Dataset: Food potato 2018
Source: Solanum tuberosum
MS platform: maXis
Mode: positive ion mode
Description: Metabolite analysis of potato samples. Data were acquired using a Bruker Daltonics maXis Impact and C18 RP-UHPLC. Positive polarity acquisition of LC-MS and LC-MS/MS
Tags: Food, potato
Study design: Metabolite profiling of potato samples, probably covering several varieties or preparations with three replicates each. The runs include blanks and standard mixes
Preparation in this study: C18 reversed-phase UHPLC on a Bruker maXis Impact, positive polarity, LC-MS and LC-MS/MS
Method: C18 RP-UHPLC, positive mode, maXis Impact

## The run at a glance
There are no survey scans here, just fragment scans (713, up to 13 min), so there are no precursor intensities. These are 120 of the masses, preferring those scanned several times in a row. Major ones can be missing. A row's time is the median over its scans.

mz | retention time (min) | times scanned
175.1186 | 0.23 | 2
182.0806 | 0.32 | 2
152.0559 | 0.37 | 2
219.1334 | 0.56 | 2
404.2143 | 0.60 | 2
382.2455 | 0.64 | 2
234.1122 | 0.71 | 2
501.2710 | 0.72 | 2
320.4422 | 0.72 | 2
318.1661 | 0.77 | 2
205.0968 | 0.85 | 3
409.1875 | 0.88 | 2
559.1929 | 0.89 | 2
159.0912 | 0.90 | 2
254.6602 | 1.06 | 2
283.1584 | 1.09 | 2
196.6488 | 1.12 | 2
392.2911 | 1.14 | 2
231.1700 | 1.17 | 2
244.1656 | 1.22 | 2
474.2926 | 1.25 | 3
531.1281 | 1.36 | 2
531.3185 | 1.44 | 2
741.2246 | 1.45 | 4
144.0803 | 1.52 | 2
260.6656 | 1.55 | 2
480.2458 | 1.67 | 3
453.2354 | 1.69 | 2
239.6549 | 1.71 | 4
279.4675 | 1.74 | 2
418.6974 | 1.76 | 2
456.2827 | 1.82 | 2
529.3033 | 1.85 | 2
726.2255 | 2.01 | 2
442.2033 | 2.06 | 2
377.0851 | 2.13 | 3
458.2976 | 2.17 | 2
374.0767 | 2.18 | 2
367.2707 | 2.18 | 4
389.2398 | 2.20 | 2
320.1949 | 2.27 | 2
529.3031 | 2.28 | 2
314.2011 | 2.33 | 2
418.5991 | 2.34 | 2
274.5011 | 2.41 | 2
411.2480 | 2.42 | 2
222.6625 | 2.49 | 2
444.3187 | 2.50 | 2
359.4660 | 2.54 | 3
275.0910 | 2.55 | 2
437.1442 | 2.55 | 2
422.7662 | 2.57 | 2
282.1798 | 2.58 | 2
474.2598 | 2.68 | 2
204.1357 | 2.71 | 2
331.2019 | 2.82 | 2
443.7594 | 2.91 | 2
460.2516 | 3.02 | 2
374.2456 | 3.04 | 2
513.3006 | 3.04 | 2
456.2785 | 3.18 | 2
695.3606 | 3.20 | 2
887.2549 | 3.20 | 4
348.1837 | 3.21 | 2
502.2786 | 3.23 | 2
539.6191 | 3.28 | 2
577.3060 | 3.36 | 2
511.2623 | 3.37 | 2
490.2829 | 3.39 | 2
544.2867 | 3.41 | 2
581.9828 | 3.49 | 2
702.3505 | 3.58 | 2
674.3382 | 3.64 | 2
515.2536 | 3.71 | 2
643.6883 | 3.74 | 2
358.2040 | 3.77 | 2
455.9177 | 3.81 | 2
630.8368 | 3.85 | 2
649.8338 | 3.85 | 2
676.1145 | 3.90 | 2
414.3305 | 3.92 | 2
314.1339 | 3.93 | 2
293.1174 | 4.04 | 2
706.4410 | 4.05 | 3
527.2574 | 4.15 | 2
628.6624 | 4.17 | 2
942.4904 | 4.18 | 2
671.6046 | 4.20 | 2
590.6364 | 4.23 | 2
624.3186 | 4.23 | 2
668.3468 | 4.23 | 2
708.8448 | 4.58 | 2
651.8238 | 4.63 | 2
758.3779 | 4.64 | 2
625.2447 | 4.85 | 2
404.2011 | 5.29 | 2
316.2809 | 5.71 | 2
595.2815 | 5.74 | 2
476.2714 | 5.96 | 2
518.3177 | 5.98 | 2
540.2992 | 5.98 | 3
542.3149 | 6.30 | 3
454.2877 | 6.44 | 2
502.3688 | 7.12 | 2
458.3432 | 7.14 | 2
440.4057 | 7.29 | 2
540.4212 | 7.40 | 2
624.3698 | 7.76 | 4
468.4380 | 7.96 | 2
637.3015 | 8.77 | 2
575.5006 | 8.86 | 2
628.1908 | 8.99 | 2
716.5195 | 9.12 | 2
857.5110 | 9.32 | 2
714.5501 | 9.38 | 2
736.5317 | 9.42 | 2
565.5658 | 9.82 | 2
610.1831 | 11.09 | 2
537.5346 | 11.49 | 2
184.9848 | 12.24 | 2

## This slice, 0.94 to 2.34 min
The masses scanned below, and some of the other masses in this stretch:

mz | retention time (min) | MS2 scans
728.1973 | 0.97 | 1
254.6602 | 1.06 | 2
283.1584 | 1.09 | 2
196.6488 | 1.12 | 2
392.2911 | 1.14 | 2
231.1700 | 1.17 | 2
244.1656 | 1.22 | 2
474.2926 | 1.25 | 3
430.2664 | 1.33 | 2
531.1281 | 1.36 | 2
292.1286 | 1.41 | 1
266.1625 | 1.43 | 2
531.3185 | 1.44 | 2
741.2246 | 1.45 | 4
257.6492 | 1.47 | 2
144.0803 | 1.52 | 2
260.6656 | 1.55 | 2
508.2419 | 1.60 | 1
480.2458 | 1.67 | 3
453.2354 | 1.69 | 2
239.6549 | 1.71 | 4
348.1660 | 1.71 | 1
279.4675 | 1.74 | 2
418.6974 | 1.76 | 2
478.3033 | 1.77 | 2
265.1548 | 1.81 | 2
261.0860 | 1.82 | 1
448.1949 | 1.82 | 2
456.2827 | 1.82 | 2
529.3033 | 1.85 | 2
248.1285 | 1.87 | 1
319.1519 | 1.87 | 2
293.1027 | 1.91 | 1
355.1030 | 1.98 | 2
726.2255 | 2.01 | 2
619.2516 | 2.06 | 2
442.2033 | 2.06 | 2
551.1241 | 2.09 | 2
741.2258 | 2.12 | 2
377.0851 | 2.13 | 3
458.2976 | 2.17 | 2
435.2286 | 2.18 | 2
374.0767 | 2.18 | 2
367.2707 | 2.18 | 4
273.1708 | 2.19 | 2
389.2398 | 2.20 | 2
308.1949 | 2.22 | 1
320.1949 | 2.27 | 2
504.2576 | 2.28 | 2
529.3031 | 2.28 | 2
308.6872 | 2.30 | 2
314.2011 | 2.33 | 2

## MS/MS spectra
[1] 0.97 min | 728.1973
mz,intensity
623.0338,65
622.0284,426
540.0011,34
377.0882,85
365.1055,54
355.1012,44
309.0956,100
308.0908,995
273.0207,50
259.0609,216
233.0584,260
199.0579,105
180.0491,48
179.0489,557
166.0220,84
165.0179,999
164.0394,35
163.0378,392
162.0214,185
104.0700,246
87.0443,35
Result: C30H38N3O16S+; most likely C30H37N3O16S as [M+H]+. No structure assigned. Confidence 0.77. Class: Carboxylic acids and derivatives.
Fragment ions:
m/z 104.0700 C4H10NO2+
m/z 162.0214 C5H8NO3S+
m/z 163.0378 C9H7O3+
m/z 165.0179 C8H5O4+
m/z 180.0491 C5H10NO6+

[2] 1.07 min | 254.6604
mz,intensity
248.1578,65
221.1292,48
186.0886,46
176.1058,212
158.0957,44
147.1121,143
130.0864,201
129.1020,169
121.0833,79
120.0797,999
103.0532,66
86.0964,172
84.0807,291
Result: Unknown.

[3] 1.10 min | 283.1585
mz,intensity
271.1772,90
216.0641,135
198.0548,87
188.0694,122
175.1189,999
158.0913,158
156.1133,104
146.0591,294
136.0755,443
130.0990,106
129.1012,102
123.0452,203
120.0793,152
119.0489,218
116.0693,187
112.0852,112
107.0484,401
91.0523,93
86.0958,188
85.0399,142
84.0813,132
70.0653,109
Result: By mass alone: 116.0693 C5H10NO2+, 86.0958 C5H12N+, 85.0399 C3H5N2O+, 84.0813 C5H10N+, 70.0653 C4H8N+.

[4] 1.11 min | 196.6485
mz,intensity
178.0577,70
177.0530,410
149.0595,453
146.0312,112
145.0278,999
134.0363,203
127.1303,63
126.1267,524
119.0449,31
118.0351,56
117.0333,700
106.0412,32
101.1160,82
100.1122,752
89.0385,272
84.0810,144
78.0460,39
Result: Not annotated.

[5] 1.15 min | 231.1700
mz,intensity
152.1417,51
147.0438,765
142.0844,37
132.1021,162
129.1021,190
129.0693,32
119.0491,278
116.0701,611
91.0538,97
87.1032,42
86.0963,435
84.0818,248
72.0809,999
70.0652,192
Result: C11H23N2O3+; most likely C11H22N2O3 as [M+H]+. No structure assigned. Confidence 0.89. Class: Carboxylic acids and derivatives. This scan alone may not settle the call.
Ranked candidates for C11H22N2O3 [M+H]+:
Valylleucine, CC(C)CC(NC(=O)C(N)C(C)C)C(=O)O, p=10%
ValylIsoleucine, CCC(C)C(NC(=O)C(N)C(C)C)C(=O)O, p=9%
not listed, p=81%
Fragment ions:
m/z 70.0652 C4H8N+
m/z 72.0809 C4H10N+
m/z 84.0818 C5H10N+
m/z 86.0963 C5H12N+
m/z 91.0538 C7H7+
m/z 116.0701 C5H10NO2+
m/z 119.0491 C8H7O+
m/z 132.1021 C6H14NO2+ (C5H9NO lost)
m/z 152.1417 C10H18N+ (CH5NO3 lost)

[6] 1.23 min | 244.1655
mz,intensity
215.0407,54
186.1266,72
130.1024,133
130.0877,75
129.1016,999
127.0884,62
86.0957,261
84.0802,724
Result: C11H22N3O3+; most likely C11H21N3O3 as [M+H]+. No structure assigned. Confidence 0.80. Class: Carboxylic acids and derivatives.
Ranked candidates for C11H21N3O3 [M+H]+:
prolyllysine, NCCCCC(NC(=O)C1CCCN1)C(=O)O, p=16%
not listed, p=84%
Fragment ions:
m/z 84.0802 C5H10N+
m/z 86.0957 C5H12N+

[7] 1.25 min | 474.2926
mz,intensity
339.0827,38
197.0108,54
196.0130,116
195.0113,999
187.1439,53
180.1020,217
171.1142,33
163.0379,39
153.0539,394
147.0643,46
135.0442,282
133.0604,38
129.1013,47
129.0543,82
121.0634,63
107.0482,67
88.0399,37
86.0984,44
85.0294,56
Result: C21H40N5O7+; most likely C21H39N5O7 as [M+H]+. No structure assigned. This scan alone may not settle the call. Confidence 0.91.
Fragment ions:
m/z 85.0294 C4H5O2+
m/z 107.0482 C7H7O+
m/z 121.0634 C8H9O+
m/z 129.0543 C6H9O3+
m/z 135.0442 C8H7O2+
m/z 147.0643 C6H11O4+
m/z 153.0539 C8H9O3+
m/z 180.1020 C10H14NO2+
m/z 187.1439 C9H19N2O2+

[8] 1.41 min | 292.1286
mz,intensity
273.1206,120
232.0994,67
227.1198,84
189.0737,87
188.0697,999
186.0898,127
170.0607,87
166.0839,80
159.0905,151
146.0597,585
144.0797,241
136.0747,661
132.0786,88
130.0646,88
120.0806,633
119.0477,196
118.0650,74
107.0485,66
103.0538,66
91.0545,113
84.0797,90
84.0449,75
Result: Composition C14H18N3O4+; not identified further. Confidence 0.99. Class: Carboxylic acids and derivatives.
Fragment ions:
m/z 84.0449 C4H6NO+
m/z 84.0797 C5H10N+
m/z 91.0545 C7H7+
m/z 103.0538 C8H7+
m/z 107.0485 C7H7O+
m/z 118.0650 C8H8N+
m/z 119.0477 C8H7O+
m/z 130.0646 C9H8N+
m/z 136.0747 C8H10NO+
m/z 144.0797 C10H10N+
m/z 146.0597 C9H8NO+
m/z 159.0905 C10H11N2+
m/z 166.0839 C9H12NO2+
m/z 170.0607 C11H8NO+
m/z 186.0898 C12H12NO+
m/z 188.0697 C11H10NO2+

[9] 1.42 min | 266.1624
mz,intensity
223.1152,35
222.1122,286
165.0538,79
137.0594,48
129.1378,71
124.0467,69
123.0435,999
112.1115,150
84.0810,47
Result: By mass alone: 129.1378 C7H17N2+, 112.1115 C7H14N+. Formula candidates: C12H20N5O2+ 0.09.

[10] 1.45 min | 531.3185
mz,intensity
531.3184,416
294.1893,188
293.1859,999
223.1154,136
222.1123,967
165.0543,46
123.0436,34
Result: [M+H]+ of C28H42N4O6, probably Kukoamine A, O=C(CCc1ccc(O)c(O)c1)NCCCNCCCCNCCCNC(=O)CCc1ccc(O)c(O)c1. Confidence 0.80. Class: Phenols.
Ranked candidates for C28H42N4O6 [M+H]+:
Kukoamine A, O=C(CCc1ccc(O)c(O)c1)NCCCNCCCCNCCCNC(=O)CCc1ccc(O)c(O)c1, p=80%
Kukoamine B, NCCCN(CCCCNCCCNC(=O)CCc1ccc(O)c(O)c1)C(=O)CCc1ccc(O)c(O)c1, p=14%
not listed, p=6%
Fragment ions:
m/z 165.0543 C9H9O3+ (piece *C(=O)CCc1ccc(O)c(O)c1)
m/z 222.1123 C12H16NO3+ (piece *CCCNC(=O)CCc1ccc(O)c(O)c1)
m/z 531.3184 precursor

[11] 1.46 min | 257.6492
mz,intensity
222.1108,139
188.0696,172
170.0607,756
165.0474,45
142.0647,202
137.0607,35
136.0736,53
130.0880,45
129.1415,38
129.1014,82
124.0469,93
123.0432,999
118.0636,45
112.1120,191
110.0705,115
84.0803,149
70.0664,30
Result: Unassigned.

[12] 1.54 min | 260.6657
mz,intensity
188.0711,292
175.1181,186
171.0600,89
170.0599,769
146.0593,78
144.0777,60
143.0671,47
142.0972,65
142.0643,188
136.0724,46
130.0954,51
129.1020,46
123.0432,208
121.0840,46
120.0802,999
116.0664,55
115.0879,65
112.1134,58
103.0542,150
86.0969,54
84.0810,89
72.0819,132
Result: Unassigned.

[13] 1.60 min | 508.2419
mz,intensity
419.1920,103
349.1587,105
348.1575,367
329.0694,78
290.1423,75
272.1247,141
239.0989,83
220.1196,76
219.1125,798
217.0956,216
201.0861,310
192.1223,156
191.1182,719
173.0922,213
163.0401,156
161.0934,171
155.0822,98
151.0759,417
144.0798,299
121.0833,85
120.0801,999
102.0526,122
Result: C23H34N5O8+; most likely C23H33N5O8 as [M+H]+. No structure assigned. Confidence 0.99. Class: Polypeptides.
Ranked candidates for C23H33N5O8 [M+H]+:
CC(N)C(=O)NC(Cc1ccccc1)C(=O)NC(CCC(=O)O)C(=O)NC(C)C(=O)NC(C)C(=O)O (in silico), p=16%
not listed, p=84%
Fragment ions:
m/z 144.0798 C10H10N+
m/z 151.0759 C9H11O2+
m/z 155.0822 C7H11N2O2+
m/z 173.0922 C7H13N2O3+
m/z 191.1182 C11H15N2O+
m/z 201.0861 C8H13N2O4+
m/z 217.0956 C12H13N2O2+
m/z 219.1125 C12H15N2O2+
m/z 220.1196 C10H14N5O+
m/z 239.0989 C6H15N4O6+
m/z 290.1423 C10H20N5O5+
m/z 329.0694 C11H13N4O8+
m/z 419.1920 C20H27N4O6+ (C3H7NO2 lost)

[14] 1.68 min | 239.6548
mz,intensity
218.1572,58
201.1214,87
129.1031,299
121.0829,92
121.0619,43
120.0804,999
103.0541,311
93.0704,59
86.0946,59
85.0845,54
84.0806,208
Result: Unassigned.

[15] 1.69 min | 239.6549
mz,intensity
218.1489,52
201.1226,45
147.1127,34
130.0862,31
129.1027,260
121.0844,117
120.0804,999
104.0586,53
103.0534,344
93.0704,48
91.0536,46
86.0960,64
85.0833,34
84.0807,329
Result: No annotation.

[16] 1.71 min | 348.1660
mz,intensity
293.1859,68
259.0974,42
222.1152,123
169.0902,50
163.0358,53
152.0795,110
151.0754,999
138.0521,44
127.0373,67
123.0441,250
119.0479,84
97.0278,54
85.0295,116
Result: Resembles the [M+NH4]+ spectrum of 3-[4-[(2S,3R,4S,5S,6R)-3,4,5-trihydroxy-6-(hydroxymethyl)oxan-2-yl]oxyphenyl]prop-2-enoic acid (O=C(O)C=Cc1ccc(OC2OC(CO)C(O)C(O)C2O)cc1, m/z 344.1340); the precursor differs by +H4. Likely C15H22O8, observed as [M+NH4]+. The link is tentative.
Fragment ions:
m/z 85.0295 C4H5O2+
m/z 97.0278 C5H5O2+
m/z 119.0479 C8H7O+
m/z 123.0441 C7H7O2+
m/z 127.0373 C6H7O3+
m/z 151.0754 C9H11O2+

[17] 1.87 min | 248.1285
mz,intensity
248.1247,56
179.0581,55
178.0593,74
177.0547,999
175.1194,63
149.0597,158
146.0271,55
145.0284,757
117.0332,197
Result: Composition C14H18NO3+; not identified further. Confidence 1.00. Class: Cinnamic acids and derivatives.
Fragment ions:
m/z 117.0332 C8H5O+
m/z 145.0284 C9H5O2+
m/z 149.0597 C9H9O2+ (C5H9NO lost)
m/z 177.0547 C10H9O3+ (C4H9N lost)
m/z 248.1247 precursor

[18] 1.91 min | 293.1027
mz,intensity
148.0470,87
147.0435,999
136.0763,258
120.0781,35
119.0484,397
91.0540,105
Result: Composition C15H17O6+; not identified further. Confidence 0.99. Class: Cinnamic acids and derivatives.
Fragment ions:
m/z 91.0540 C7H7+
m/z 119.0484 C8H7O+
m/z 147.0435 C9H7O2+

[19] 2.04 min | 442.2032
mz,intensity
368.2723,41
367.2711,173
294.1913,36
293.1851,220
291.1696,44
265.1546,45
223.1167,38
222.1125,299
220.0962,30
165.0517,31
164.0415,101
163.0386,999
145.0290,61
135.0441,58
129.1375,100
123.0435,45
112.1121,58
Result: By mass alone: 129.1375 C7H17N2+, 112.1121 C7H14N+.

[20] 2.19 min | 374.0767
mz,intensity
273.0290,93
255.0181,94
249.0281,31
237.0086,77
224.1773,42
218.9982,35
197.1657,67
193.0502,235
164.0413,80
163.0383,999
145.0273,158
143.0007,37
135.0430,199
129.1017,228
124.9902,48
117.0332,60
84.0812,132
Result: By mass alone: 84.0812 C5H10N+.

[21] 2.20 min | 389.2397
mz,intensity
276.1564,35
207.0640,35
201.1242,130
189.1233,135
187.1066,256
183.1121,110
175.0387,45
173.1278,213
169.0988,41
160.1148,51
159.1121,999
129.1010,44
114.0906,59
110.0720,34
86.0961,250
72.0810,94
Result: C17H33N4O6+; most likely C17H32N4O6 as [M+H]+. No structure assigned. Confidence 0.82. Class: Polypeptides.
Ranked candidates for C17H32N4O6 [M+H]+:
CCC(C)C(NC(=O)C(N)CO)C(=O)NC(C(=O)NC(C)C(=O)O)C(C)C, p=10%
CC(C)CC(N)C(=O)NC(CO)C(=O)NC(C(=O)NC(C)C(=O)O)C(C)C (in silico), p=5%
CCC(C)C(N)C(=O)NC(CO)C(=O)NC(C(=O)NC(C)C(=O)O)C(C)C (in silico), p=3%
not listed, p=82%
Fragment ions:
m/z 72.0810 C4H10N+
m/z 86.0961 C5H12N+
m/z 114.0906 C6H12NO+
m/z 159.1121 C7H15N2O2+
m/z 169.0988 C13H13+
m/z 173.1278 C8H17N2O2+
m/z 175.0387 C10H7O3+
m/z 183.1121 C9H15N2O2+
m/z 187.1066 C8H15N2O3+
m/z 189.1233 C8H17N2O3+
m/z 201.1242 C9H17N2O3+

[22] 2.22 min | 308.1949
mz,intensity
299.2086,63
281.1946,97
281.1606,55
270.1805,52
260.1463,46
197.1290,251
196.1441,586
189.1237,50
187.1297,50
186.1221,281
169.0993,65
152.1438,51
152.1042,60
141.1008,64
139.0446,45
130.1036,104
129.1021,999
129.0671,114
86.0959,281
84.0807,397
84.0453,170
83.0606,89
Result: By mass alone: 152.1438 C10H18N+, 86.0959 C5H12N+, 84.0807 C5H10N+, 84.0453 C4H6NO+, 83.0606 C4H7N2+. Formula candidates: C16H26N3O3+ 0.11.

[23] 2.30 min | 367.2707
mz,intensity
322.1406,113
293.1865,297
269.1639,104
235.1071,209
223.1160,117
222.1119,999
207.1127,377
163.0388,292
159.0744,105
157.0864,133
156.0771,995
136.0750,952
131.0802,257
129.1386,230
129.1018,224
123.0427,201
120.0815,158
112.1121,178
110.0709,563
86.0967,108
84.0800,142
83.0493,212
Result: [M+H]+ of C19H34N4O3, probably NCCCNCCCCNCCCNC(=O)CCc1ccc(O)c(O)c1. Confidence 0.72. Class: Phenols. This scan alone may not settle the call.
Ranked candidates for C19H34N4O3 [M+H]+:
NCCCNCCCCNCCCNC(=O)CCc1ccc(O)c(O)c1, p=72%
NCCCNCCCCN(CCCN)C(=O)CCc1ccc(O)c(O)c1, p=4%
not listed, p=24%
Fragment ions:
m/z 83.0493 C5H7O+
m/z 84.0800 C5H10N+
m/z 86.0967 C5H12N+
m/z 110.0709 C5H8N3+
m/z 112.1121 C7H14N+
m/z 123.0427 C7H7O2+ (piece *Cc1ccc(O)c(O)c1)
m/z 129.1386 C7H17N2+ (piece *CCCCNCCCN)
m/z 131.0802 C5H11N2O2+
m/z 136.0750 C8H10NO+
m/z 156.0771 C6H10N3O2+
m/z 157.0864 C8H13O3+
m/z 159.0744 C6H11N2O3+
m/z 163.0388 C9H7O3+
m/z 207.1127 C11H15N2O2+
m/z 222.1119 C12H16NO3+ (piece *CCCNC(=O)CCc1ccc(O)c(O)c1)
m/z 293.1865 C16H25N2O3+ (piece *CCCCNCCCNC(=O)CCc1ccc(O)c(O)c1)

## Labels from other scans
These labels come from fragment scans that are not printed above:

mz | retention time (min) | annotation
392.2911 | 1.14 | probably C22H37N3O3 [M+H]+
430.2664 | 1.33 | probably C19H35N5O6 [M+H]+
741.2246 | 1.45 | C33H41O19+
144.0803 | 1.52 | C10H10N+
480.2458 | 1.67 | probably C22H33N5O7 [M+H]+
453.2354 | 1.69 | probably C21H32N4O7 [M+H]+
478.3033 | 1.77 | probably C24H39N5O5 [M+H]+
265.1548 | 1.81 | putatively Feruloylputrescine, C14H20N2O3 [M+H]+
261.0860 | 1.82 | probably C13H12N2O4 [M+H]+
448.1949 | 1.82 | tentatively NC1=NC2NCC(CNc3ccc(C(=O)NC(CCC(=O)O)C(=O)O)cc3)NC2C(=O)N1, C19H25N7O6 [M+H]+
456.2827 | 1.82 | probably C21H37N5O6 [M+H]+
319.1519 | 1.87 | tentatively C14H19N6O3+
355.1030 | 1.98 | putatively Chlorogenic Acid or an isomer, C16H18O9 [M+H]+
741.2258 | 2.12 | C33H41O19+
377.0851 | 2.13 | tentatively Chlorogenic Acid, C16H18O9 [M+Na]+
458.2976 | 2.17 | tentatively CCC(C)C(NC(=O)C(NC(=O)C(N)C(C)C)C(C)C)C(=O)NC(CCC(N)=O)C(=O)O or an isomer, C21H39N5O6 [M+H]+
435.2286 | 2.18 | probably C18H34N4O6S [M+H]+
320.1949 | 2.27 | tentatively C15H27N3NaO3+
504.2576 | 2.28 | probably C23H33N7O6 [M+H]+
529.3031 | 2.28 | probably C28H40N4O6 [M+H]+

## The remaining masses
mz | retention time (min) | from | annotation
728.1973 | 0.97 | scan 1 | probably C30H37N3O16S [M+H]+
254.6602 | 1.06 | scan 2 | unknown
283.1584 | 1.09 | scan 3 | unknown
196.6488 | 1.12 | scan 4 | unknown
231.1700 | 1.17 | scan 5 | probably C11H22N2O3 [M+H]+
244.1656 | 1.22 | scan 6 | probably C11H21N3O3 [M+H]+
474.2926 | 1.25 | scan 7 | probably C21H39N5O7 [M+H]+
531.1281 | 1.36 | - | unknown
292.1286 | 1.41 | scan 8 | C14H18N3O4+
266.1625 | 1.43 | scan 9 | unknown
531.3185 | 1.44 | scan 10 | likely Kukoamine A, C28H42N4O6 [M+H]+
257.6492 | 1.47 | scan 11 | unknown
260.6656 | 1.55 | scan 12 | unknown
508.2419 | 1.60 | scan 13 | probably C23H33N5O8 [M+H]+
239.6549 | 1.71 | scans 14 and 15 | unknown
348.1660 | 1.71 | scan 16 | probably C15H22O8 [M+NH4]+
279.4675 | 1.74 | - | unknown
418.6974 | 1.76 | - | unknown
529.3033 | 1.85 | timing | probably [2M+H]+ of the molecule that gives 265.1548 (putatively Feruloylputrescine)
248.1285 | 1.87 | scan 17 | C14H18NO3+
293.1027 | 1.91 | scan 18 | C15H17O6+
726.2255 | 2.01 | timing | probably [2M+NH4]+ of the molecule that gives 355.1030 (putatively Chlorogenic Acid or an isomer)
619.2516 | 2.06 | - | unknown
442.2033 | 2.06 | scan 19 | unknown
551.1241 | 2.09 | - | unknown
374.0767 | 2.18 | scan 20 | unknown
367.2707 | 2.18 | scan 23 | likely NCCCNCCCCNCCCNC(=O)CCc1ccc(O)c(O)c1, C19H34N4O3 [M+H]+
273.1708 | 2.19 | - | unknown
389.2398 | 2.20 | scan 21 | probably C17H32N4O6 [M+H]+
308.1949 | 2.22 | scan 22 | unknown
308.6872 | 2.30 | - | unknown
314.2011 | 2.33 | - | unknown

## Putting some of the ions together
- At 1.81 min, 2 masses probably come from one molecule, putatively Feruloylputrescine (C14H20N2O3): 265.1548 [M+H]+ and 529.3033 [2M+H]+.
- At 1.98 min, 2 masses probably come from one molecule, putatively Chlorogenic Acid or an isomer (C16H18O9): 355.1030 [M+H]+ and 726.2255 [2M+NH4]+.